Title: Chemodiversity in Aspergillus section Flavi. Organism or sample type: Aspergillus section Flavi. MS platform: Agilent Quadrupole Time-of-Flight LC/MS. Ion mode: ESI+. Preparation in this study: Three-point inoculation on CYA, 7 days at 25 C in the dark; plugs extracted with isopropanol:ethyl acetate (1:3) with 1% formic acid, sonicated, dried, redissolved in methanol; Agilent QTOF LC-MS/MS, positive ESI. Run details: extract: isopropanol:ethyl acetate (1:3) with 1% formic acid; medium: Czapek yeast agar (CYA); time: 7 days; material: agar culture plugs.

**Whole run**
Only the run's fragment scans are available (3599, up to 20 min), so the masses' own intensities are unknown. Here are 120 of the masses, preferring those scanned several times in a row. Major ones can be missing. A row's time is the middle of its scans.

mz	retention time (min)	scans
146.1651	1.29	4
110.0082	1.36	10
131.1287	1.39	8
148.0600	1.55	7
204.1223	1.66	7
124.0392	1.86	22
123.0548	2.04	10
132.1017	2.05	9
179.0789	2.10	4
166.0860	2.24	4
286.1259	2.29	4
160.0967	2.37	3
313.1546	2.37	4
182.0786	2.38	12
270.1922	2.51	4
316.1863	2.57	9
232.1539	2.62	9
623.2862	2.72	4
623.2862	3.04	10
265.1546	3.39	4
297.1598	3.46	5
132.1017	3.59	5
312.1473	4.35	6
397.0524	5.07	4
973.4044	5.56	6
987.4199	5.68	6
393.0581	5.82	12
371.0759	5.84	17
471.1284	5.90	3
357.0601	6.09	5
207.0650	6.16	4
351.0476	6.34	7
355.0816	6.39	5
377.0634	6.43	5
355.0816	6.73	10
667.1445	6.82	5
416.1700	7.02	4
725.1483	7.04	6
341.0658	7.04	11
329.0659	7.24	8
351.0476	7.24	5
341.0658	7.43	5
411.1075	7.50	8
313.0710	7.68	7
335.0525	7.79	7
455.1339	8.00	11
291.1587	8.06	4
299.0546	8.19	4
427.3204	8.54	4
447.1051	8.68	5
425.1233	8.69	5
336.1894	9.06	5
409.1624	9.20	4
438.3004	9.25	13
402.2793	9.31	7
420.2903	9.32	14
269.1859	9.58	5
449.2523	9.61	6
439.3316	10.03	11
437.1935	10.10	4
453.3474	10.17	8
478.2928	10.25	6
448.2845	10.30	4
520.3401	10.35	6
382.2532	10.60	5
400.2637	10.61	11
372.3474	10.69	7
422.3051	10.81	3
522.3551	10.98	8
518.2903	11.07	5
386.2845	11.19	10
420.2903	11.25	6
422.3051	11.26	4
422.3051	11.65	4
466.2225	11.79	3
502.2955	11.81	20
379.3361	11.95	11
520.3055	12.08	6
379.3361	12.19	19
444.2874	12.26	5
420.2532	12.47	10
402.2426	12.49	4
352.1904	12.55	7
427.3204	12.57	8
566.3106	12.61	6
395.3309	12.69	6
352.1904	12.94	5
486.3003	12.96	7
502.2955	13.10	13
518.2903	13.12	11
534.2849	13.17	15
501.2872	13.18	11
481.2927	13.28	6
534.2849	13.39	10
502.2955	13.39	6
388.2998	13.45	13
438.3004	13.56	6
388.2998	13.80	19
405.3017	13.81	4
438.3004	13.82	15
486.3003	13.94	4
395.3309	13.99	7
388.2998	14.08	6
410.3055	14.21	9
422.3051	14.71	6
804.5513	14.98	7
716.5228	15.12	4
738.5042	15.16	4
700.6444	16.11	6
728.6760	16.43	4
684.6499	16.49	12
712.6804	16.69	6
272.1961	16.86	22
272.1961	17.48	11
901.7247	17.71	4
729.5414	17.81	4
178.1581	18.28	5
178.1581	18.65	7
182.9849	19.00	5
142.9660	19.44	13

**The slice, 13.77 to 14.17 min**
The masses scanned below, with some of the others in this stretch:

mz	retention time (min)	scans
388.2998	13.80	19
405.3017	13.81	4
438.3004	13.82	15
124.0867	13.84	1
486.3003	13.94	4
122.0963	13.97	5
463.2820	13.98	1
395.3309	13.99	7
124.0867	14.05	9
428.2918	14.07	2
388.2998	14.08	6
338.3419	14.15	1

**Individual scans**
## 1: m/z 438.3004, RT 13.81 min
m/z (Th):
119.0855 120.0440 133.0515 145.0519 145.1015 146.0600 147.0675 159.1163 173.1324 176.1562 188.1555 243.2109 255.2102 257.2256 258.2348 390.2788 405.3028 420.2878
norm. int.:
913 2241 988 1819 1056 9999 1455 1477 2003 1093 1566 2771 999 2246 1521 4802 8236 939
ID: C28H40NO3+; most likely C28H39NO3 as [M+H]+. No structure assigned. (p = 0.84).
Structure candidates for C28H39NO3 [M+H]+, most likely first:
- Anthcolorin H, C=C1C(CC2(O)C(O)=Nc3ccccc32)CCC2C1(C)CCC(O)C2(C)CCC=C(C)C, p=0.13
- none of these, p=0.87
Annotated peaks:
- 119.0855 C9H11+
- 120.0440 C7H6NO+
- 145.0519 C9H7NO+•
- 145.1015 C11H13+
- 146.0600 C9H8NO+
- 147.0675 C9H9NO+•
- 159.1163 C12H15+
- 173.1324 C13H17+
- 176.1562 C13H20+•
- 188.1555 C14H20+•
- 243.2109 C18H27+
- 255.2102 C19H27+
- 257.2256 C19H29+
- 258.2348 C19H30+•
- 390.2788 C27H36NO+
- 420.2878 C28H38NO2+

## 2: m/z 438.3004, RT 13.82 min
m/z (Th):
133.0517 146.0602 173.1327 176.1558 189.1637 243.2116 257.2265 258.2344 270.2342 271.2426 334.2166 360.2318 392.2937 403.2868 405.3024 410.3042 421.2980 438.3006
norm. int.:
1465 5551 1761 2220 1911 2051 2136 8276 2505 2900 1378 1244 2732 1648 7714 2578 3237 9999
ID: C28H40NO3+; most likely C28H39NO3 as [M+H]+. No structure assigned. (p = 0.94).
Annotated peaks:
- 133.0517 C8H7NO+•
- 146.0602 C9H8NO+
- 173.1327 C13H17+
- 176.1558 C13H20+•
- 189.1637 C14H21+
- 257.2265 C19H29+
- 258.2344 C19H30+•
- 270.2342 C20H30+•
- 271.2426 C20H31+
- 334.2166 C23H28NO+
- 360.2318 C25H30NO+
- 392.2937 C27H38NO+
- 403.2868 C28H37NO+•
- 410.3042 C27H40NO2+
- 421.2980 C28H39NO2+•
- 438.3006 C28H40NO3+ precursor

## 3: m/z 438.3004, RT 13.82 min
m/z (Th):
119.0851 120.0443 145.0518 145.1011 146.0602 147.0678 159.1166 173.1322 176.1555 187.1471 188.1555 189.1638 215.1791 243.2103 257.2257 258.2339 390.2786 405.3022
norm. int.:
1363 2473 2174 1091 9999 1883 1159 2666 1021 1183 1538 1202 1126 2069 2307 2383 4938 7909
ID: C28H40NO3+; most likely C28H39NO3 as [M+H]+. No structure assigned. (p = 0.84).
Structure candidates for C28H39NO3 [M+H]+, most likely first:
- Anthcolorin H, C=C1C(CC2(O)C(O)=Nc3ccccc32)CCC2C1(C)CCC(O)C2(C)CCC=C(C)C, p=0.13
- none of these, p=0.87
Annotated peaks:
- 119.0851 C9H11+
- 120.0443 C7H6NO+
- 145.0518 C9H7NO+•
- 145.1011 C11H13+
- 146.0602 C9H8NO+
- 147.0678 C9H9NO+•
- 159.1166 C12H15+
- 173.1322 C13H17+
- 176.1555 C13H20+•
- 187.1471 C14H19+
- 188.1555 C14H20+•
- 189.1638 C14H21+
- 215.1791 C16H23+
- 243.2103 C18H27+
- 257.2257 C19H29+
- 258.2339 C19H30+•
- 390.2786 C27H36NO+

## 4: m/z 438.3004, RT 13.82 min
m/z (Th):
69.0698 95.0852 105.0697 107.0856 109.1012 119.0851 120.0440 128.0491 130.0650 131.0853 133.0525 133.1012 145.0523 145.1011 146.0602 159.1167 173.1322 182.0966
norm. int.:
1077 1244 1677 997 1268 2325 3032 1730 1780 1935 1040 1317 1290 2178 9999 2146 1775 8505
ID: C28H40NO3+; most likely C28H39NO3 as [M+H]+. No structure assigned. (p = 0.85).
Annotated peaks:
- 69.0698 C5H9+
- 95.0852 C7H11+
- 105.0697 C8H9+
- 107.0856 C8H11+
- 109.1012 C8H13+
- 119.0851 C9H11+
- 120.0440 C7H6NO+
- 128.0491 C9H6N+
- 130.0650 C9H8N+
- 131.0853 C10H11+
- 133.0525 C8H7NO+•
- 133.1012 C10H13+
- 145.0523 C9H7NO+•
- 145.1011 C11H13+
- 146.0602 C9H8NO+
- 159.1167 C12H15+
- 173.1322 C13H17+
- 182.0966 C13H12N+

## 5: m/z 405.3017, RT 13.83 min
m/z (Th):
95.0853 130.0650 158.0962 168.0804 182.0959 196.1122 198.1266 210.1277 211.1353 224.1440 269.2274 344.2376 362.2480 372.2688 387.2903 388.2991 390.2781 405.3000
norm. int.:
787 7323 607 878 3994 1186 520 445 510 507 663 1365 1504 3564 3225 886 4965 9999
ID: Precursor loses H2O to 387.2903. Fragments with one fitting formula: 158.0962 C11H12N+, 130.0650 C9H8N+, 95.0853 C7H11+. Often a marker: 130.0650 (indole methylene); isomers are possible.

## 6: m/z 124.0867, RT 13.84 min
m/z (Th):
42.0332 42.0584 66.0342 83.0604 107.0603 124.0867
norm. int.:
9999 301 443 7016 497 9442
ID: Ion formula C6H10N3+; adduct and structure open. (p = 0.98).
Annotated peaks:
- 42.0332 C2H4N+
- 66.0342 C4H4N+
- 83.0604 C4H7N2+
- 107.0603 C6H7N2+
- 124.0867 C6H10N3+ precursor

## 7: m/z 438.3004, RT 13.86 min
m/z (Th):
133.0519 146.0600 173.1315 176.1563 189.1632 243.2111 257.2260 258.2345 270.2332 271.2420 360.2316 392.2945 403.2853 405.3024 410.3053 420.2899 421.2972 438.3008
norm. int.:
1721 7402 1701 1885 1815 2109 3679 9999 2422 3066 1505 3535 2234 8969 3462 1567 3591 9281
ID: C28H40NO3+; most likely C28H39NO3 as [M+H]+. No structure assigned. (p = 0.94).
Annotated peaks:
- 133.0519 C8H7NO+•
- 146.0600 C9H8NO+
- 173.1315 C13H17+
- 176.1563 C13H20+•
- 189.1632 C14H21+
- 243.2111 C18H27+
- 257.2260 C19H29+
- 258.2345 C19H30+•
- 270.2332 C20H30+•
- 271.2420 C20H31+
- 360.2316 C25H30NO+
- 392.2945 C27H38NO+
- 403.2853 C28H37NO+•
- 410.3053 C27H40NO2+
- 420.2899 C28H38NO2+
- 421.2972 C28H39NO2+•
- 438.3008 C28H40NO3+ precursor

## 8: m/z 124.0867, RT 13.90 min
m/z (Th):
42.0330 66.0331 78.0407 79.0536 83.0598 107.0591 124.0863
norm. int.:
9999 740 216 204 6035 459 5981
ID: Ion formula C6H10N3+; adduct and structure open. (p = 0.98).
Annotated peaks:
- 42.0330 C2H4N+
- 66.0331 C4H4N+
- 83.0598 C4H7N2+
- 124.0863 C6H10N3+ precursor

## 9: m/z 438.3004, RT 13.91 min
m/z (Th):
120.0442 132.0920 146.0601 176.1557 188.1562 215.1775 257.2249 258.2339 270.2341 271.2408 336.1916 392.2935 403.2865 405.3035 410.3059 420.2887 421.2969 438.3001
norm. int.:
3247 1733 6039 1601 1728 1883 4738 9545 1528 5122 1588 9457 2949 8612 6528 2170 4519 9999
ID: C28H40NO3+; most likely C28H39NO3 as [M+H]+. No structure assigned. (p = 0.92).
Annotated peaks:
- 120.0442 C7H6NO+
- 146.0601 C9H8NO+
- 176.1557 C13H20+•
- 188.1562 C14H20+•
- 257.2249 C19H29+
- 258.2339 C19H30+•
- 270.2341 C20H30+•
- 271.2408 C20H31+
- 392.2935 C27H38NO+
- 403.2865 C28H37NO+•
- 410.3059 C27H40NO2+
- 420.2887 C28H38NO2+
- 421.2969 C28H39NO2+•
- 438.3001 C28H40NO3+ precursor

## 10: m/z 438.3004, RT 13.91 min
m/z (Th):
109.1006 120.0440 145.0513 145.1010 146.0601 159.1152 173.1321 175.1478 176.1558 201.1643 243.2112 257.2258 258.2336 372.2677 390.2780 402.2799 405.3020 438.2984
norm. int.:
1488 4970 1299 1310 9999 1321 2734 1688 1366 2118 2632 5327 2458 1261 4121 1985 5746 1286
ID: C28H40NO3+; most likely C28H39NO3 as [M+H]+. No structure assigned. (p = 0.81).
Structure candidates for C28H39NO3 [M+H]+, most likely first:
- Anthcolorin H, C=C1C(CC2(O)C(O)=Nc3ccccc32)CCC2C1(C)CCC(O)C2(C)CCC=C(C)C, p=0.12
- none of these, p=0.88
Annotated peaks:
- 109.1006 C8H13+
- 120.0440 C7H6NO+
- 145.0513 C9H7NO+•
- 145.1010 C11H13+
- 146.0601 C9H8NO+
- 173.1321 C13H17+
- 175.1478 C13H19+
- 176.1558 C13H20+•
- 201.1643 C15H21+
- 243.2112 C18H27+
- 257.2258 C19H29+
- 258.2336 C19H30+•
- 372.2677 C27H34N+
- 390.2780 C27H36NO+
- 402.2799 C28H36NO+
- 438.2984 C28H40NO3+ precursor

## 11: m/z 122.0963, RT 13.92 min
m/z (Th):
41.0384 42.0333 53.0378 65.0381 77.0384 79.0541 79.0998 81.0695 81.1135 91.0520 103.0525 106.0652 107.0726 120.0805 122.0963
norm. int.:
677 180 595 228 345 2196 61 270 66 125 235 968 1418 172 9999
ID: C8H12N+; most likely C8H11N as [M+H]+. No structure assigned. (p = 0.98).
Structure candidates for C8H11N [M+H]+, most likely first:
- 2,4,6-Trimethylpyridine, Cc1cc(C)nc(C)c1, p=0.48
- 2,3,6-trimethylpyridine, Cc1ccc(C)c(C)n1, p=0.06
- none of these, p=0.46
Annotated peaks:
- 41.0384 C3H5+
- 42.0333 C2H4N+
- 53.0378 C4H5+
- 65.0381 C5H5+
- 77.0384 C6H5+
- 79.0541 C6H7+
- 81.0695 C6H9+
- 106.0652 C7H8N+
- 107.0726 C7H9N+•
- 122.0963 C8H12N+ precursor

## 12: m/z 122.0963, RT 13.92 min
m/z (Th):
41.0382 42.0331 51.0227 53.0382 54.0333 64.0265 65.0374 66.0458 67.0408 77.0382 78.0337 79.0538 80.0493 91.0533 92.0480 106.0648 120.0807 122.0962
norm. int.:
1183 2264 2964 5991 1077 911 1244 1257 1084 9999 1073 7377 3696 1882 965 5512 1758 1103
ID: Ion formula C8H12N+; adduct and structure open. (p = 1.00).
Annotated peaks:
- 41.0382 C3H5+
- 42.0331 C2H4N+
- 51.0227 C4H3+
- 53.0382 C4H5+
- 54.0333 C3H4N+
- 77.0382 C6H5+
- 78.0337 C5H4N+
- 79.0538 C6H7+
- 80.0493 C5H6N+
- 91.0533 C7H7+
- 106.0648 C7H8N+
- 122.0962 C8H12N+ precursor

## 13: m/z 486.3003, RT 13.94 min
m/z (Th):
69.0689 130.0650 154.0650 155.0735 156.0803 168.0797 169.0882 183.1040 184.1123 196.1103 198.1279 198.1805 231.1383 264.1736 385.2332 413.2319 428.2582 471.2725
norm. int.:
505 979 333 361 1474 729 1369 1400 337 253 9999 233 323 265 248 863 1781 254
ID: Level 3: related to the [M+H]+ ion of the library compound, C=CC(C)(C)c1cccc2[nH]c3c(c12)CC1CCC2(O)C4=CC(=O)C5OC4(CCC2(C)C31C)OC5(C)C, with -O (-15.9949 Da). Ion C32H40NO3+, neutral C32H39NO3. Likely change: one oxygen fewer (a deoxy form). The formula is firmer than the structure.
Annotated peaks:
- 69.0689 C5H9+
- 130.0650 C9H8N+
- 154.0650 C11H8N+
- 156.0803 C11H10N+
- 168.0797 C12H10N+
- 169.0882 C12H11N+•
- 183.1040 C13H13N+•
- 184.1123 C13H14N+
- 198.1279 C14H16N+
- 428.2582 C29H34NO2+

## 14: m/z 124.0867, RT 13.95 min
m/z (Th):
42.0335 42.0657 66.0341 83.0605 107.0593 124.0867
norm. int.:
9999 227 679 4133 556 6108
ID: Ion formula C6H10N3+; adduct and structure open. (p = 1.00).
Annotated peaks:
- 42.0335 C2H4N+
- 66.0341 C4H4N+
- 83.0605 C4H7N2+
- 107.0593 C6H7N2+
- 124.0867 C6H10N3+ precursor

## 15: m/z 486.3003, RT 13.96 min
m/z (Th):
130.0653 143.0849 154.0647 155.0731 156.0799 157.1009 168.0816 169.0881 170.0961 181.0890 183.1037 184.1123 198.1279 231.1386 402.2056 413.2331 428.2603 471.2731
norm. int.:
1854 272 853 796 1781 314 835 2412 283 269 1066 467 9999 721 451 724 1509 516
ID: Level 3: related to the [M+H]+ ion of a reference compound, C=CC(C)(C)c1cccc2[nH]c3c(c12)CC1CCC2(O)C4=CC(=O)C5OC4(CCC2(C)C31C)OC5(C)C, with -O (-15.9949 Da). Likely C32H39NO3, observed as [M+H]+. Likely change: one oxygen fewer (a deoxy form). Treat the relationship as a lead only.
Annotated peaks:
- 130.0653 C9H8N+
- 143.0849 C11H11+
- 154.0647 C11H8N+
- 156.0799 C11H10N+
- 157.1009 C12H13+
- 169.0881 C12H11N+•
- 170.0961 C12H12N+
- 183.1037 C13H13N+•
- 184.1123 C13H14N+
- 198.1279 C14H16N+
- 402.2056 C26H28NO3+

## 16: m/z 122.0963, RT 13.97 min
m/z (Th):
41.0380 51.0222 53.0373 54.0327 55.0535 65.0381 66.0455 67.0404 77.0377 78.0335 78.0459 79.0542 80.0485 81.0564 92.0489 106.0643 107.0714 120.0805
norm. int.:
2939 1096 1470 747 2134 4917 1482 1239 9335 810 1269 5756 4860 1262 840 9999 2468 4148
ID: C8H12N+; most likely C8H11N as [M+H]+. No structure assigned. (p = 0.99).
Structure candidates for C8H11N [M+H]+, most likely first:
- 2,4,6-Trimethylpyridine, Cc1cc(C)nc(C)c1, p=0.28
- 2,3,6-trimethylpyridine, Cc1ccc(C)c(C)n1, p=0.06
- 2,3,5-Trimethylpyridine, Cc1cnc(C)c(C)c1, p=0.04
- none of these, p=0.62
Annotated peaks:
- 41.0380 C3H5+
- 51.0222 C4H3+
- 54.0327 C3H4N+
- 55.0535 C4H7+
- 65.0381 C5H5+
- 77.0377 C6H5+
- 78.0335 C5H4N+
- 78.0459 C6H6+•
- 79.0542 C6H7+
- 80.0485 C5H6N+
- 92.0489 C6H6N+
- 106.0643 C7H8N+

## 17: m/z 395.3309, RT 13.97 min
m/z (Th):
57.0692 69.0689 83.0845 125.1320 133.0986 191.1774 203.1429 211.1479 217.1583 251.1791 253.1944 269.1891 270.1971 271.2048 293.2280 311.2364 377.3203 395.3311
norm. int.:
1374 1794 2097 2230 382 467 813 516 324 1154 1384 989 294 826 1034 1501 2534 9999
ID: Ion formula C28H43O+; adduct and structure open. (p = 1.00).
Structure candidates, most likely first:
- CC(C)C(C)C=CC(C)C1CC=C2C3=C(CCC21C)C1(C)CCC(O)CC1=CC3 as [M+H]+, p=0.24
- Cerevisterol, CC(C)C(C)C=CC(C)C1CCC2C3=CC(O)C4(O)CC(O)CCC4(C)C3CCC21C as [M+H-2H2O]+, p=0.05
- Ergosta-4,6,8,22E-tetraen-11beta-OL, CC(C)C(C)C=CC(C)C1CCC2C3=C(C(O)CC21C)C1(C)CCCC=C1C=C3 as [M+H]+, p=0.04
- 5,6-Epoxyergosterol, CC(C)C(C)C=CC(C)C1CCC2C3=CC4OC45CC(O)CCC5(C)C3CCC21C as [M+H-H2O]+, p=0.03
- none of these, p=0.64
Annotated peaks:
- 57.0692 C4H9+
- 69.0689 C5H9+
- 83.0845 C6H11+
- 125.1320 C9H17+
- 203.1429 C14H19O+
- 211.1479 C16H19+
- 217.1583 C15H21O+
- 251.1791 C19H23+
- 253.1944 C19H25+
- 269.1891 C19H25O+
- 270.1971 C19H26O+•
- 271.2048 C19H27O+
- 311.2364 C22H31O+
- 377.3203 C28H41+
- 395.3311 C28H43O+ precursor

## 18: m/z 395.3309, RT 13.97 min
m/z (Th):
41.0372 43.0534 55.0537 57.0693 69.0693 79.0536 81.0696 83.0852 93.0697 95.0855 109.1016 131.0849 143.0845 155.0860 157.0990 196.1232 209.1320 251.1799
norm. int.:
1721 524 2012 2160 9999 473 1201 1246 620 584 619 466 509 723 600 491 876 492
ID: C28H43O+; most likely C28H42O as [M+H]+. No structure assigned. (p = 0.79).
Annotated peaks:
- 43.0534 C3H7+
- 55.0537 C4H7+
- 57.0693 C4H9+
- 69.0693 C5H9+
- 79.0536 C6H7+
- 81.0696 C6H9+
- 83.0852 C6H11+
- 93.0697 C7H9+
- 95.0855 C7H11+
- 109.1016 C8H13+
- 131.0849 C10H11+
- 143.0845 C11H11+
- 155.0860 C12H11+
- 209.1320 C16H17+
- 251.1799 C19H23+

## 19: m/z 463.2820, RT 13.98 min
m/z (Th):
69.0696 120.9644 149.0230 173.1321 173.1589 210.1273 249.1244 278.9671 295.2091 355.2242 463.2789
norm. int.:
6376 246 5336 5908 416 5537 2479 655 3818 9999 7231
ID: Best ion formula, uncertain: C28H40NaO4+. A better scan would help confirm this. (p = 0.79).
Structure candidates for C28H40O4 [M+Na]+, most likely first:
- Jiangxienone, CC(C)C(C)C=CC(C)C1CCC2C(=CC(=O)OC3(C)CCC=CC3=O)C(=O)CCC21C, p=0.31
- none of these, p=0.69
Annotated peaks:
- 69.0696 C5H9+
- 149.0230 C8H5O3+
- 173.1321 C13H17+
- 249.1244 C16H18NaO+
- 355.2242 C21H32NaO3+
- 463.2789 C28H40NaO4+ precursor

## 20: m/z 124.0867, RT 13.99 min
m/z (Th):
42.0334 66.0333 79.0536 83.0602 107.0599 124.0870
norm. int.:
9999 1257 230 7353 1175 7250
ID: Ion formula C6H10N3+; adduct and structure open. (p = 1.00).
Annotated peaks:
- 42.0334 C2H4N+
- 66.0333 C4H4N+
- 83.0602 C4H7N2+
- 107.0599 C6H7N2+
- 124.0870 C6H10N3+ precursor

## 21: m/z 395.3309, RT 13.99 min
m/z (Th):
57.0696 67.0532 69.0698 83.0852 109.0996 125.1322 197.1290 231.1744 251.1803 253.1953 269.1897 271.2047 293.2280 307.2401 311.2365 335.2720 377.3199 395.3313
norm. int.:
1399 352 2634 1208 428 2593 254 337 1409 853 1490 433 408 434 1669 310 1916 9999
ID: Ion formula C28H43O+; adduct and structure open. (p = 1.00).
Annotated peaks:
- 57.0696 C4H9+
- 67.0532 C5H7+
- 69.0698 C5H9+
- 83.0852 C6H11+
- 125.1322 C9H17+
- 231.1744 C16H23O+
- 253.1953 C19H25+
- 269.1897 C19H25O+
- 271.2047 C19H27O+
- 307.2401 C23H31+
- 311.2365 C22H31O+
- 335.2720 C25H35+
- 377.3199 C28H41+
- 395.3313 C28H43O+ precursor

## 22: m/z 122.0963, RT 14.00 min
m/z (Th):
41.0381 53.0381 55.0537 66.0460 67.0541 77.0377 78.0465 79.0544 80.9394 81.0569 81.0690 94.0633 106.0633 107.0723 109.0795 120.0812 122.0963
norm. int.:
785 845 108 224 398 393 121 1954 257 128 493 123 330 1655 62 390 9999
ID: C8H12N+; most likely C8H11N as [M+H]+. No structure assigned. (p = 0.97).
Structure candidates for C8H11N [M+H]+, most likely first:
- 2,4,6-Trimethylpyridine, Cc1cc(C)nc(C)c1, p=0.48
- 2,3,6-trimethylpyridine, Cc1ccc(C)c(C)n1, p=0.06
- none of these, p=0.46
Annotated peaks:
- 41.0381 C3H5+
- 53.0381 C4H5+
- 55.0537 C4H7+
- 67.0541 C5H7+
- 77.0377 C6H5+
- 79.0544 C6H7+
- 81.0690 C6H9+
- 107.0723 C7H9N+•
- 122.0963 C8H12N+ precursor

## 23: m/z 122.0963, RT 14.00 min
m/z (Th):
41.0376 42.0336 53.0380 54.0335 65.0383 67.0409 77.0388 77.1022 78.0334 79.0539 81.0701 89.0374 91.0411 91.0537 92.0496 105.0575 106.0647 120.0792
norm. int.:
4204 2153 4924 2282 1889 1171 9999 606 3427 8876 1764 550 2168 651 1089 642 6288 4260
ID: C8H12N+; most likely C8H11N as [M+H]+. No structure assigned. (p = 0.96). Likely class: Pyridines and derivatives.
Structure candidates for C8H11N [M+H]+, most likely first:
- 2,4,6-Trimethylpyridine, Cc1cc(C)nc(C)c1, p=0.28
- 2,3,6-trimethylpyridine, Cc1ccc(C)c(C)n1, p=0.06
- 2,3,5-Trimethylpyridine, Cc1cnc(C)c(C)c1, p=0.04
- none of these, p=0.62
Annotated peaks:
- 41.0376 C3H5+
- 42.0336 C2H4N+
- 53.0380 C4H5+
- 54.0335 C3H4N+
- 65.0383 C5H5+
- 77.0388 C6H5+
- 78.0334 C5H4N+
- 79.0539 C6H7+
- 81.0701 C6H9+
- 91.0537 C7H7+
- 92.0496 C6H6N+
- 106.0647 C7H8N+

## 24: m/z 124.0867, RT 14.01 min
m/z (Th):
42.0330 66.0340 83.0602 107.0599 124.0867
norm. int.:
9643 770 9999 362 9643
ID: Ion formula C6H10N3+; adduct and structure open. (p = 1.00).
Annotated peaks:
- 42.0330 C2H4N+
- 66.0340 C4H4N+
- 83.0602 C4H7N2+
- 124.0867 C6H10N3+ precursor

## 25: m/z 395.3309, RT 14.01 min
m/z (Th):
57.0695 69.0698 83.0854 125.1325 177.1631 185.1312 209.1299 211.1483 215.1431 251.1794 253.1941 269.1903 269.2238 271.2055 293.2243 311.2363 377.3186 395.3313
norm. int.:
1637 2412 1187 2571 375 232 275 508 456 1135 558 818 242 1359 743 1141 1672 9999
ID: Ion formula C28H43O+; adduct and structure open. (p = 1.00).
Annotated peaks:
- 57.0695 C4H9+
- 69.0698 C5H9+
- 83.0854 C6H11+
- 125.1325 C9H17+
- 177.1631 C13H21+
- 185.1312 C14H17+
- 211.1483 C16H19+
- 215.1431 C15H19O+
- 251.1794 C19H23+
- 253.1941 C19H25+
- 269.1903 C19H25O+
- 271.2055 C19H27O+
- 311.2363 C22H31O+
- 377.3186 C28H41+
- 395.3313 C28H43O+ precursor

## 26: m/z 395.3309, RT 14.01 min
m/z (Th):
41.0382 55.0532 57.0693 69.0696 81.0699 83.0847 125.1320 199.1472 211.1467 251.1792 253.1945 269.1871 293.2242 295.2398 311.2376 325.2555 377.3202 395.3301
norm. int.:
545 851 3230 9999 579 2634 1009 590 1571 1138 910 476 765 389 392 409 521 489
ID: Ion formula C28H43O+; adduct and structure open. (p = 1.00).
Annotated peaks:
- 41.0382 C3H5+
- 55.0532 C4H7+
- 57.0693 C4H9+
- 69.0696 C5H9+
- 81.0699 C6H9+
- 83.0847 C6H11+
- 125.1320 C9H17+
- 199.1472 C15H19+
- 251.1792 C19H23+
- 253.1945 C19H25+
- 377.3202 C28H41+
- 395.3301 C28H43O+ precursor

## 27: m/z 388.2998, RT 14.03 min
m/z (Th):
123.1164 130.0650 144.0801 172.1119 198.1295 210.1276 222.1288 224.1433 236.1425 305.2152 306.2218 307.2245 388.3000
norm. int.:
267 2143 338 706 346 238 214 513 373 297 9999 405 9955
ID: Ion formula C28H38N+; adduct and structure open. (p = 0.93).
Annotated peaks:
- 130.0650 C9H8N+
- 172.1119 C12H14N+
- 224.1433 C16H18N+
- 306.2218 C22H28N+
- 388.3000 C28H38N+ precursor

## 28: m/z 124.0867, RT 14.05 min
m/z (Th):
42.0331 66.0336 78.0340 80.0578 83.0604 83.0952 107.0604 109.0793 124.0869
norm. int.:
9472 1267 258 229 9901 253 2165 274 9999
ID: Ion formula C6H10N3+; adduct and structure open. (p = 1.00).
Annotated peaks:
- 42.0331 C2H4N+
- 66.0336 C4H4N+
- 83.0604 C4H7N2+
- 107.0604 C6H7N2+
- 124.0869 C6H10N3+ precursor

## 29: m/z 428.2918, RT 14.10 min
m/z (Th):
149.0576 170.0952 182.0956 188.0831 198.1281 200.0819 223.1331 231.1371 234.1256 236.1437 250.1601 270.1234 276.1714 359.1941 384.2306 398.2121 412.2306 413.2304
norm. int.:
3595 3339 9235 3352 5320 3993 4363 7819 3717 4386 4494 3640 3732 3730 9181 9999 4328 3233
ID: Ion formula C28H39NNaO+; adduct and structure open. Another ion of the same compound would help confirm this.

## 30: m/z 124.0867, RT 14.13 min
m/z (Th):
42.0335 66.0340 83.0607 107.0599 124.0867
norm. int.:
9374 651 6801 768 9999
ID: Ion formula C6H10N3+; adduct and structure open. (p = 1.00).
Annotated peaks:
- 42.0335 C2H4N+
- 66.0340 C4H4N+
- 83.0607 C4H7N2+
- 107.0599 C6H7N2+
- 124.0867 C6H10N3+ precursor

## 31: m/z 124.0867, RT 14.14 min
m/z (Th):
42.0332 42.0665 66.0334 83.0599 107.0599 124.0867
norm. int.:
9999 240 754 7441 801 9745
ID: Ion formula C6H10N3+; adduct and structure open. (p = 1.00).
Annotated peaks:
- 42.0332 C2H4N+
- 66.0334 C4H4N+
- 83.0599 C4H7N2+
- 107.0599 C6H7N2+
- 124.0867 C6H10N3+ precursor

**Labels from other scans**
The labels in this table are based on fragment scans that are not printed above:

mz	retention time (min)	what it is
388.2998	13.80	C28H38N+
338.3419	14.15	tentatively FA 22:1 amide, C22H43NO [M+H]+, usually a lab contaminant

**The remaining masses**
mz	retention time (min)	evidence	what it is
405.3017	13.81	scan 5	not assigned
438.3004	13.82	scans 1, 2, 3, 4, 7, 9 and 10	probably C28H39NO3 [M+H]+
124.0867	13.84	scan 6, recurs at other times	C6H10N3+ (perhaps background, or a peak's tail)
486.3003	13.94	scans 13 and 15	probably C32H39NO3 [M+H]+
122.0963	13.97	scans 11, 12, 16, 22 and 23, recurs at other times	probably C8H11N [M+H]+ (perhaps background, or a peak's tail)
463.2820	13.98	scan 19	tentatively C28H40NaO4+
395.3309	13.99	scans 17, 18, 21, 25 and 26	probably C28H42O [M+H]+
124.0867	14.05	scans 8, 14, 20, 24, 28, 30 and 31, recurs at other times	C6H10N3+ (perhaps background, or a peak's tail)
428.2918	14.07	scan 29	probably C28H39NNaO+
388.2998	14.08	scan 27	C28H38N+